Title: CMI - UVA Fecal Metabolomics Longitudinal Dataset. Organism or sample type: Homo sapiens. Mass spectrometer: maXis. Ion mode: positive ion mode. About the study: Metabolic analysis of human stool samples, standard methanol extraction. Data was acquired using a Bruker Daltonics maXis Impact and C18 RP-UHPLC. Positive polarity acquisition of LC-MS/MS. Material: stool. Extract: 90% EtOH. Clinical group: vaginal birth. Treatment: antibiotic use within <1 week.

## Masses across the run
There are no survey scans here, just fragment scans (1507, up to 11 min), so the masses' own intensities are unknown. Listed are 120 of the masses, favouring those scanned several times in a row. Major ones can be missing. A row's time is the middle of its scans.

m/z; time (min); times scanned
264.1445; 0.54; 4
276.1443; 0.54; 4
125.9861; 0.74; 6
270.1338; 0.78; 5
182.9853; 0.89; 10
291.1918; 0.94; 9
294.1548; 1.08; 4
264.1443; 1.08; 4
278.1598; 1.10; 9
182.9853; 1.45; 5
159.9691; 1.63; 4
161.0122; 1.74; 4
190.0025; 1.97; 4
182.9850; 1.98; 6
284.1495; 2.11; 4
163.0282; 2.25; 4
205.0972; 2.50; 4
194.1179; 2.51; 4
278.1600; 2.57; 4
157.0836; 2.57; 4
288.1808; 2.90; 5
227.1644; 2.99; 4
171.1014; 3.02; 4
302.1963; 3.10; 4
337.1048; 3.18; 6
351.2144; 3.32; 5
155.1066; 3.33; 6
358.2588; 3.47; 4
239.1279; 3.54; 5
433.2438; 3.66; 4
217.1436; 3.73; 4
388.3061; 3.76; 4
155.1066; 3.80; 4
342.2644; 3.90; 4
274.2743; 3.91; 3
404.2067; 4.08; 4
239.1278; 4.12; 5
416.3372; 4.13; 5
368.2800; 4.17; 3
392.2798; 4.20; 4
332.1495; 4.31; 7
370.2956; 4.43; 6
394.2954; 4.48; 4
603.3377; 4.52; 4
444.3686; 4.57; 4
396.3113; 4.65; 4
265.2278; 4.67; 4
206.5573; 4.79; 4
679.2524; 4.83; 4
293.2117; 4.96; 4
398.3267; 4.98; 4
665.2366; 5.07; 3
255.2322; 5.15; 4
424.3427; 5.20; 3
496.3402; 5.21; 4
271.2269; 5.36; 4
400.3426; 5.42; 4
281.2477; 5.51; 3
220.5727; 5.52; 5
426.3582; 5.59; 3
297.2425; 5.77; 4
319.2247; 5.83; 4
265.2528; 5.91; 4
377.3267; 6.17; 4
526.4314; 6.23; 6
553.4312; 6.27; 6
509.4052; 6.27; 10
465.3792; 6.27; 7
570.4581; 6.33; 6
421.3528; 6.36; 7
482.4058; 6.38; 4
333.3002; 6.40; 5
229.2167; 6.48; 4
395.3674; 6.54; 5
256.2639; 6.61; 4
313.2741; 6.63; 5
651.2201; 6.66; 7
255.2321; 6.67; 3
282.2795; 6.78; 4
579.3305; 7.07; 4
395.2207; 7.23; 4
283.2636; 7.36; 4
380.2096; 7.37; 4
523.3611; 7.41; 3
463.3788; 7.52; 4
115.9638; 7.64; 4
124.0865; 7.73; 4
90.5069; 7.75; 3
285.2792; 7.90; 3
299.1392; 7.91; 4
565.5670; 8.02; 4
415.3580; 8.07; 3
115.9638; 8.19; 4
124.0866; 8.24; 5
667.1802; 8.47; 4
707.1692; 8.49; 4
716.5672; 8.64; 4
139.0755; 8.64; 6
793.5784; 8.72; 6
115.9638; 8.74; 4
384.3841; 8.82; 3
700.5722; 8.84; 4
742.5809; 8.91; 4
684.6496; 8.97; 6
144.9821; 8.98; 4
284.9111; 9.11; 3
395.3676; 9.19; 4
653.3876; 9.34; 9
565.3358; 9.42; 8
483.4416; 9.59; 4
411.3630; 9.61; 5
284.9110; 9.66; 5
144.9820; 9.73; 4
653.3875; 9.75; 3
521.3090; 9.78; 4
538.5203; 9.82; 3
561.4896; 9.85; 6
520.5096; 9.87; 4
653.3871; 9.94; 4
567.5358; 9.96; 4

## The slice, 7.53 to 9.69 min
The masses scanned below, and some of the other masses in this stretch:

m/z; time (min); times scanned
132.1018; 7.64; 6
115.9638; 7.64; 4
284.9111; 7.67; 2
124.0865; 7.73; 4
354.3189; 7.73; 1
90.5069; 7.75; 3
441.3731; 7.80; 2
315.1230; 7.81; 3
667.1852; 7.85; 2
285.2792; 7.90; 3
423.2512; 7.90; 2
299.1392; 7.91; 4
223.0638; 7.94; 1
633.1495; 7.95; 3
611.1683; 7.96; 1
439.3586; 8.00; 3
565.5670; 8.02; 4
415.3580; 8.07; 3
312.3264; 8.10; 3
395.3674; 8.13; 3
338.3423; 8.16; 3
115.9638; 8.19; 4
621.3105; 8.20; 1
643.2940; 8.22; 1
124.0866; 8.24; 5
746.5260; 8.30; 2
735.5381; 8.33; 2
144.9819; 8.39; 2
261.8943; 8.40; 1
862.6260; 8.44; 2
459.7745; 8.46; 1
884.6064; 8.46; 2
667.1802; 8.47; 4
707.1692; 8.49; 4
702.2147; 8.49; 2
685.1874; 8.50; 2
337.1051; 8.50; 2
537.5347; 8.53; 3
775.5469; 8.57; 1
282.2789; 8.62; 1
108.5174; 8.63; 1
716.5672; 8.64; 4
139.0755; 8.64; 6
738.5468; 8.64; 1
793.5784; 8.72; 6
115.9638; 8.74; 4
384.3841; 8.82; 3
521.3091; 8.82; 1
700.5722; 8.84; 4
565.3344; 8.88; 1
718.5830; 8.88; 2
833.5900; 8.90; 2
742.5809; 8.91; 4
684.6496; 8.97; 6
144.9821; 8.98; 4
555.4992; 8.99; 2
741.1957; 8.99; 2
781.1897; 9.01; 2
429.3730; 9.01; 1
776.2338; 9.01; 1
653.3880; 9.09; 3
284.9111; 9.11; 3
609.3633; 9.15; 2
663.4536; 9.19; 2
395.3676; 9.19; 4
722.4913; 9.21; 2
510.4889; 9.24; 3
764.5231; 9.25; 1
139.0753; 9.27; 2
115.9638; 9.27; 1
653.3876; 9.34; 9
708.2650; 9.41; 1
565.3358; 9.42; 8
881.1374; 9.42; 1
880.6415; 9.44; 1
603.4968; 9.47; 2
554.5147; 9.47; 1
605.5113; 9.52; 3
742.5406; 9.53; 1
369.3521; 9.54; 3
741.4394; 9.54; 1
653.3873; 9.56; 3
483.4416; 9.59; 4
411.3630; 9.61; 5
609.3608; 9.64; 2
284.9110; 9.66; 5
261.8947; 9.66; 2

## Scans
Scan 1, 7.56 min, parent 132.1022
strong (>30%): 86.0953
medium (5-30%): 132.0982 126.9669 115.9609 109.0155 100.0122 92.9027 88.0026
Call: The ion is C6H14NO2+. This scan alone may not settle the call.

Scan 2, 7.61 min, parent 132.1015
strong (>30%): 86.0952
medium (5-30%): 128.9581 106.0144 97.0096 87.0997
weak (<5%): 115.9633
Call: The ion is C6H14NO2+. This scan alone may not settle the call.

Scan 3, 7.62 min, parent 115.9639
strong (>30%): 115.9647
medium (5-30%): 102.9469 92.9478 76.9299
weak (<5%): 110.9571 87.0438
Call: Reads as inorganic or metal-containing ion.

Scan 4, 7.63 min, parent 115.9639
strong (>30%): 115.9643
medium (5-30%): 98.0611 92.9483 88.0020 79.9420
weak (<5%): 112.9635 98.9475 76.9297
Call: Reads as inorganic or metal-containing ion.

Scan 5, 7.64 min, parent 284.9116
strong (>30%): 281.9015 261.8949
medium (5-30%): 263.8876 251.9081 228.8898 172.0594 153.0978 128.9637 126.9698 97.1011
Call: Reads as inorganic or metal-containing ion.

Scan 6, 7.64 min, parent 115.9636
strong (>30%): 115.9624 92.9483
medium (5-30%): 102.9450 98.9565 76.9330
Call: Reads as inorganic or metal-containing ion.

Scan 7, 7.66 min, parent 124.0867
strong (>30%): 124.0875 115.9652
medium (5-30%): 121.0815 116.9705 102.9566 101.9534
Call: The ion is C6H10N3+. This scan alone may not settle the call.

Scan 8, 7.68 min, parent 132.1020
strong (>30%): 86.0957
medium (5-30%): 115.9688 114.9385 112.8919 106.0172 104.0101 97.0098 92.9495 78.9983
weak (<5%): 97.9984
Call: [M+H]+ of C6H13NO2; a weak lead is Leucine, CC(C)CC(N)C(=O)O or something close to it. Likely class: Carboxylic acids and derivatives.
Annotated peaks: 86.0957: C5H12N+ (CH2O2 lost)

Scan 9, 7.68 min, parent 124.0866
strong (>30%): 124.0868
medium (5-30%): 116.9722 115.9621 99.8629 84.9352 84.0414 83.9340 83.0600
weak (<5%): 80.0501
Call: Ion formula probably C6H10N3+.

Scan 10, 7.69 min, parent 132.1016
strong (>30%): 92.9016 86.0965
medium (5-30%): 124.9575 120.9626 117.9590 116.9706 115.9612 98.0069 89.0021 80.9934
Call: The ion is C6H14NO2+. This scan alone may not settle the call. Some main peaks are unassigned, so the spectrum may be mixed.

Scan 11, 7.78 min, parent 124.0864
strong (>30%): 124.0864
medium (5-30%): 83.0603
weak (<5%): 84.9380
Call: Reads as inorganic or metal-containing ion. This scan alone may not settle the call.

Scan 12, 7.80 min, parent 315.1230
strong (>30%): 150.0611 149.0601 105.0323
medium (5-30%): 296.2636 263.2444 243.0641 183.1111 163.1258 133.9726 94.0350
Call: [M+H]+ of C18H18O5, probably Diethylene glycol dibenzoate, O=C(OCCOCCOC(=O)c1ccccc1)c1ccccc1.

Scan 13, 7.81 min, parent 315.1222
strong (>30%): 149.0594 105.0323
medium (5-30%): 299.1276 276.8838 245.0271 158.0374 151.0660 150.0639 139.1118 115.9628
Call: [M+H]+ of C18H18O5, probably Diethylene glycol dibenzoate, O=C(OCCOCCOC(=O)c1ccccc1)c1ccccc1. This scan alone may not settle the call.
Annotated peaks: 149.0594: C9H9O2+ (piece *CCOC(=O)c1ccccc1)
Structure candidates for C18H18O5 [M+H]+, most likely first: Diethylene glycol dibenzoate, O=C(OCCOCCOC(=O)c1ccccc1)c1ccccc1 87% | not listed 13%

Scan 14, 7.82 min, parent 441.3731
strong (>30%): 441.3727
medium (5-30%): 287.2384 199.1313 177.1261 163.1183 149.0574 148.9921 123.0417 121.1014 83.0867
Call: Ion formula probably C30H49O2+.

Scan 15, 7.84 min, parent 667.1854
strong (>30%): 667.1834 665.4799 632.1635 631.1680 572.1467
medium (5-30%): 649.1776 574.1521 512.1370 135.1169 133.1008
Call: Ion formula probably C28H36NaO17+. This scan alone may not settle the call.

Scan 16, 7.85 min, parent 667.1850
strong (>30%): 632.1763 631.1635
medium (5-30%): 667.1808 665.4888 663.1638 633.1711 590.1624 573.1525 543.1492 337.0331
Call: Ion formula probably C28H36NaO17+.

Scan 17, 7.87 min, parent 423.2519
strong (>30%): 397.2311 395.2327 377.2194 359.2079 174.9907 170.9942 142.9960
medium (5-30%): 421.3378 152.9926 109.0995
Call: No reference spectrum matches. Formula: undetermined.

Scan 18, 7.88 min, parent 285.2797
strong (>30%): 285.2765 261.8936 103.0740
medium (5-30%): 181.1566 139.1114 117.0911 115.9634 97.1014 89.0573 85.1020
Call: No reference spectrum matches. Formula: undetermined. Low-mass fragments fit 117.0911 C6H13O2+, 97.1014 C7H13+.

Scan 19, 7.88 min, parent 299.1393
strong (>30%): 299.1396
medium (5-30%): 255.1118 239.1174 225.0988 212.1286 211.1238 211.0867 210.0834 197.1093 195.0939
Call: Ion formula probably C17H19N2O3+.

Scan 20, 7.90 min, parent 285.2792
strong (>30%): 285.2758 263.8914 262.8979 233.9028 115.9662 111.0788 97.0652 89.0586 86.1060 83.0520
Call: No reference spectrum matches. Formula: undetermined.

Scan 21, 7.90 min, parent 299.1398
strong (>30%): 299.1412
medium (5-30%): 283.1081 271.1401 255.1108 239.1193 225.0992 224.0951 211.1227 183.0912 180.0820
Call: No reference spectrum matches. Formula: undetermined. Precursor loses C2H4O2 to 239.1193.

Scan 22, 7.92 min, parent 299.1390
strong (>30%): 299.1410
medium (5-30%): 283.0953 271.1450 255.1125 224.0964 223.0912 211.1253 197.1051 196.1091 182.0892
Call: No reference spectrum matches. Formula: undetermined. Precursor loses CO to 271.1450.

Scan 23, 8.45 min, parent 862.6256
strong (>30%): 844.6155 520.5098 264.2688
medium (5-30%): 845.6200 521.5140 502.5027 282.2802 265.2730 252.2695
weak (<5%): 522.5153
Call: Lipid Hex2Cer 18:1;O2/16:0 (C46H87NO13, [M+H]+), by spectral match. (dihexosylceramide).
Annotated peaks: 252.2695: C17H34N+ | 264.2688: C18H34N+ | 520.5098: C34H66NO2+ | 844.6155: C46H86NO12+ (H2O lost)

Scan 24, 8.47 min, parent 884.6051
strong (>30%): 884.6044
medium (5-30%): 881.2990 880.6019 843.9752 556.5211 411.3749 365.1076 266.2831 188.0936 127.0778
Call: Appears at about the same time as scan 23, and together they fit one molecule, C46H87NO13, as [M+H]+ there and [M+Na]+ here. The ion is then C46H87NNaO13+.

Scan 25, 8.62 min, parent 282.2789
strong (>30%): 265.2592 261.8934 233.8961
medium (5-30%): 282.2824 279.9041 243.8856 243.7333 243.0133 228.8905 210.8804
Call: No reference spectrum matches. Formula: undetermined.

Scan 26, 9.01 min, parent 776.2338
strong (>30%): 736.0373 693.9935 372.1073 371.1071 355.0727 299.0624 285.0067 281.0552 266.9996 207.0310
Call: Reads as siloxane background ion. This scan alone may not settle the call.

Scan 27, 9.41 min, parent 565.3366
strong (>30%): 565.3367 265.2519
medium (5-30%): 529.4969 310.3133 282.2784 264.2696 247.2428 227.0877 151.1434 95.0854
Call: Ion formula probably C31H49O9+.

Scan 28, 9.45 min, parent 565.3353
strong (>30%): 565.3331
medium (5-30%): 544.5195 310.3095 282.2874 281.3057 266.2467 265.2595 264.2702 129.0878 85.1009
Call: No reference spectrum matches. Formula: undetermined. Low-mass fragments fit 85.1009 C6H13+.

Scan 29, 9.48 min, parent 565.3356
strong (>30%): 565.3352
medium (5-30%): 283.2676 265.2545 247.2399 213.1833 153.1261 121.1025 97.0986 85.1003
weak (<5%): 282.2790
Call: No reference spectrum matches. Formula: undetermined.

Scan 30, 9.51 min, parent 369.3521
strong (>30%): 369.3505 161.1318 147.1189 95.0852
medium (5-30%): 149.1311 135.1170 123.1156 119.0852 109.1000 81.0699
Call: The ion is C27H45+.

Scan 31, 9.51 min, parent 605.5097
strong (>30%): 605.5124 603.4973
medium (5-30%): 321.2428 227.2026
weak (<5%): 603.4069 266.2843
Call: Ion formula probably C36H70NaO5+. This ion alone may not settle the call.

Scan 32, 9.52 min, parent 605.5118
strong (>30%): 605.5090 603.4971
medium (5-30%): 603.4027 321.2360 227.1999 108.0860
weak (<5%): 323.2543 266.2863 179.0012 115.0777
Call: The ion is C36H70NaO5+. This ion alone may not settle the call.

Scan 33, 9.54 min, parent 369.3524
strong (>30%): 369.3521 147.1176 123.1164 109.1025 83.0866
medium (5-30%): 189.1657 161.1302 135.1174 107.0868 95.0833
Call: The ion is C27H45+. This scan alone may not settle the call.

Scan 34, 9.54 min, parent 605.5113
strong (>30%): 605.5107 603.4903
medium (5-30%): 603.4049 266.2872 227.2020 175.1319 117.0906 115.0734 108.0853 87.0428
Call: Ion formula probably C36H70NaO5+. This ion alone may not settle the call.

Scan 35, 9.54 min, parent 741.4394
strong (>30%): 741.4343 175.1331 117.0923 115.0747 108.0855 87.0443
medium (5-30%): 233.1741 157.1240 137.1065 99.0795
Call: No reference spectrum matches. Formula: undetermined. Low-mass fragments fit 87.0443 C4H7O2+.

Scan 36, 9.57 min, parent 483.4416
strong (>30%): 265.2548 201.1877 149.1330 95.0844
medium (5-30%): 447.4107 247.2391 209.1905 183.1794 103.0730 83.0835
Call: Ion C30H59O4+, likely [M+H]+ of C30H58O4; structure open.

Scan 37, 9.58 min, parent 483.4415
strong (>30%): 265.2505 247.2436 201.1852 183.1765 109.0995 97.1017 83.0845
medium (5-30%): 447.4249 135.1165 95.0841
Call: Ion formula probably C30H59O4+.

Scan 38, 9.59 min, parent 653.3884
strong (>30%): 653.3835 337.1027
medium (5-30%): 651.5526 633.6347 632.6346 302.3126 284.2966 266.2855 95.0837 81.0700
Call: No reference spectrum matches. Formula: undetermined. Low-mass fragments fit 81.0700 C6H9+.

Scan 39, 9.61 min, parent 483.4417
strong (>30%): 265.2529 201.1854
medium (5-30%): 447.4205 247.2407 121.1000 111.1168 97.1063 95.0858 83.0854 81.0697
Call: Ion C30H59O4+, likely [M+H]+ of C30H58O4; structure open. Likely class: Fatty Acyls.
Annotated peaks: 81.0697: C6H9+ | 83.0854: C6H11+ | 95.0858: C7H11+ | 111.1168: C8H15+ | 201.1854: C12H25O2+ | 265.2529: C18H33O+ | 447.4205: C30H55O2+ (2 H2O lost)
Structure candidates for C30H58O4 [M+H]+, most likely first: 10-dodecanoyloxyoctadecanoic acid, CCCCCCCCCCCC(=O)OC(CCCCCCCC)CCCCCCCCC(=O)O 8% | 8-dodecanoyloxyoctadecanoic acid, CCCCCCCCCCCC(=O)OC(CCCCCCCCCC)CCCCCCC(=O)O 6% | FAHFA 30:0, CCCCCCCCCCCC(=O)OC(CCCCCCCCC)CCCCCCCC(=O)O 6% | 4-dodecanoyloxyoctadecanoic acid, CCCCCCCCCCCCCCC(CCC(=O)O)OC(=O)CCCCCCCCCCC 5% | 12-dodecanoyloxyoctadecanoic acid, CCCCCCCCCCCC(=O)OC(CCCCCC)CCCCCCCCCCC(=O)O 5% | not listed 70%

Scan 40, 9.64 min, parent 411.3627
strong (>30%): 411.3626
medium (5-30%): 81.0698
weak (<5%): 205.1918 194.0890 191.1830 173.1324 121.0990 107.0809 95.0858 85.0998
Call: Ion formula probably C29H47O+.

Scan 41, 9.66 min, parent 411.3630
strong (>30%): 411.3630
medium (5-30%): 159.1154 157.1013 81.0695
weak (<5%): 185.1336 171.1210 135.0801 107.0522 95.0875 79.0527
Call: Ion formula probably C29H47O+. This scan alone may not settle the call.

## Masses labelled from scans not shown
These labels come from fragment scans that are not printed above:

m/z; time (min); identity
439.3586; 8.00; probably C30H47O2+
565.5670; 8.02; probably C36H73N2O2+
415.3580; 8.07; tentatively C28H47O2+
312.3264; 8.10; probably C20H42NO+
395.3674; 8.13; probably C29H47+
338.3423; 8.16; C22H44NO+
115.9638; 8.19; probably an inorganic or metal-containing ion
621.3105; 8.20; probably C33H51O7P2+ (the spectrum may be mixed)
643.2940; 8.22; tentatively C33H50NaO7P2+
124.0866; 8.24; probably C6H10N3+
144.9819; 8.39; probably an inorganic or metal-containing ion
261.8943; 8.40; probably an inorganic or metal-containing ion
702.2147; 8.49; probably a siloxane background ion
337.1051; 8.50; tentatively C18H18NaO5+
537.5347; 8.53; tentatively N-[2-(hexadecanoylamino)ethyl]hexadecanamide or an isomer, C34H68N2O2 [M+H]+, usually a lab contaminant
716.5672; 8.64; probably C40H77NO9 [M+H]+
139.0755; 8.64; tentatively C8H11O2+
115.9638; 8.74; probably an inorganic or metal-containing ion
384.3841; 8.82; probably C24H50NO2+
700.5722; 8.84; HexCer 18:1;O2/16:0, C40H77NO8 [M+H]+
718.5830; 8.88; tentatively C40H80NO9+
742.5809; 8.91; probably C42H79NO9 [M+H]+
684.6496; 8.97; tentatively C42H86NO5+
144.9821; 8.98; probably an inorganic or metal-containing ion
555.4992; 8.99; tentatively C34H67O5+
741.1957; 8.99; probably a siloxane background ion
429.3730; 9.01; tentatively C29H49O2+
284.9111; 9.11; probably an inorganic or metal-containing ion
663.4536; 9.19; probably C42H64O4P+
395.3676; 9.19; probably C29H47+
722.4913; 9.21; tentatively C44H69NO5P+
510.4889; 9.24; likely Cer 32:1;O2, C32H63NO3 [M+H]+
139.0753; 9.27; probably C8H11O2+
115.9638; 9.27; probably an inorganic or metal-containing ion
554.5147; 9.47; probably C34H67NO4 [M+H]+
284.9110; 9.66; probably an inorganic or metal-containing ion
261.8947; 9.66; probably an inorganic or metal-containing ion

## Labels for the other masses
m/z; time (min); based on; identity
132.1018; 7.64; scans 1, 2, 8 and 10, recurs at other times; tentatively Leucine or an isomer, C6H13NO2 [M+H]+ (perhaps background, or a peak's tail)
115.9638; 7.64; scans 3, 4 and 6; probably an inorganic or metal-containing ion
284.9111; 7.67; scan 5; probably an inorganic or metal-containing ion
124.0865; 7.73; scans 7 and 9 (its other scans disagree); probably C6H10N3+
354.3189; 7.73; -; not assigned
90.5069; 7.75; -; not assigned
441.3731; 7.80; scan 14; tentatively C30H49O2+
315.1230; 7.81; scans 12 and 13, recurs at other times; likely Diethylene glycol dibenzoate, C18H18O5 [M+H]+, usually a lab contaminant (perhaps background, or a peak's tail)
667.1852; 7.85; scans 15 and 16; tentatively C28H36NaO17+
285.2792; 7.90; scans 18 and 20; not assigned
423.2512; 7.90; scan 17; not assigned
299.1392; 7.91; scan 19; tentatively C17H19N2O3+
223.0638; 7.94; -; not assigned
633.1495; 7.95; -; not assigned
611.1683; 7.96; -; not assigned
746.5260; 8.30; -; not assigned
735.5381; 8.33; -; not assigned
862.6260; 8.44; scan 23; putatively Hex2Cer 18:1;O2/16:0, C46H87NO13 [M+H]+
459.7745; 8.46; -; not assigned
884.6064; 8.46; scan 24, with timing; probably [M+Na]+ of the molecule that gives 862.6260 (putatively Hex2Cer 18:1;O2/16:0)
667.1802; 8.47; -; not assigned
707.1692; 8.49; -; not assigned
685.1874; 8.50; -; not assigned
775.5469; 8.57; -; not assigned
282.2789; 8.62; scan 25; not assigned
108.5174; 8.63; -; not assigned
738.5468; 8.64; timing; probably [M+Na]+ of the molecule that gives 716.5672 (C40H77NO9)
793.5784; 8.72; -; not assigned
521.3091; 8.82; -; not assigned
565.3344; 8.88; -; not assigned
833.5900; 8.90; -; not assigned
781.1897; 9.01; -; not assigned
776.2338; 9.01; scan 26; probably a siloxane background ion
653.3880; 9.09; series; likely a PEG-type polymer or detergent, in a series 44.026 Da apart in neutral mass
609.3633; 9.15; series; likely a PEG-type polymer or detergent, in a series 44.026 Da apart in neutral mass
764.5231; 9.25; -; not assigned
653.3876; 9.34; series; likely a PEG-type polymer or detergent, in a series 44.026 Da apart in neutral mass
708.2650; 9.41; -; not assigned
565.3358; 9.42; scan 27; tentatively C31H49O9+, in a PEG-type series, so probably a contaminant
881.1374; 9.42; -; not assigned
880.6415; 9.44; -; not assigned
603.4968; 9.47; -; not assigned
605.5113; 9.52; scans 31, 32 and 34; tentatively C36H70NaO5+
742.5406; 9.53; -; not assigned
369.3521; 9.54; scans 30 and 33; probably C27H45+
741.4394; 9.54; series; likely a PEG-type polymer or detergent, in a series 44.026 Da apart in neutral mass
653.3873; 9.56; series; likely a PEG-type polymer or detergent, in a series 44.026 Da apart in neutral mass
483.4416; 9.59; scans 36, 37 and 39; probably C30H58O4 [M+H]+
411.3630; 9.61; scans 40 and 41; tentatively C29H47O+
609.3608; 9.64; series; likely a PEG-type polymer or detergent, in a series 44.026 Da apart in neutral mass

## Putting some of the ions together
- At 8.44 min, 2 masses probably come from one molecule, putatively Hex2Cer 18:1;O2/16:0 (C46H87NO13): 862.6260 [M+H]+ and 884.6064 [M+Na]+.
- At 8.64 min, 2 masses probably come from one molecule, C40H77NO9: 716.5672 [M+H]+ and 738.5468 [M+Na]+.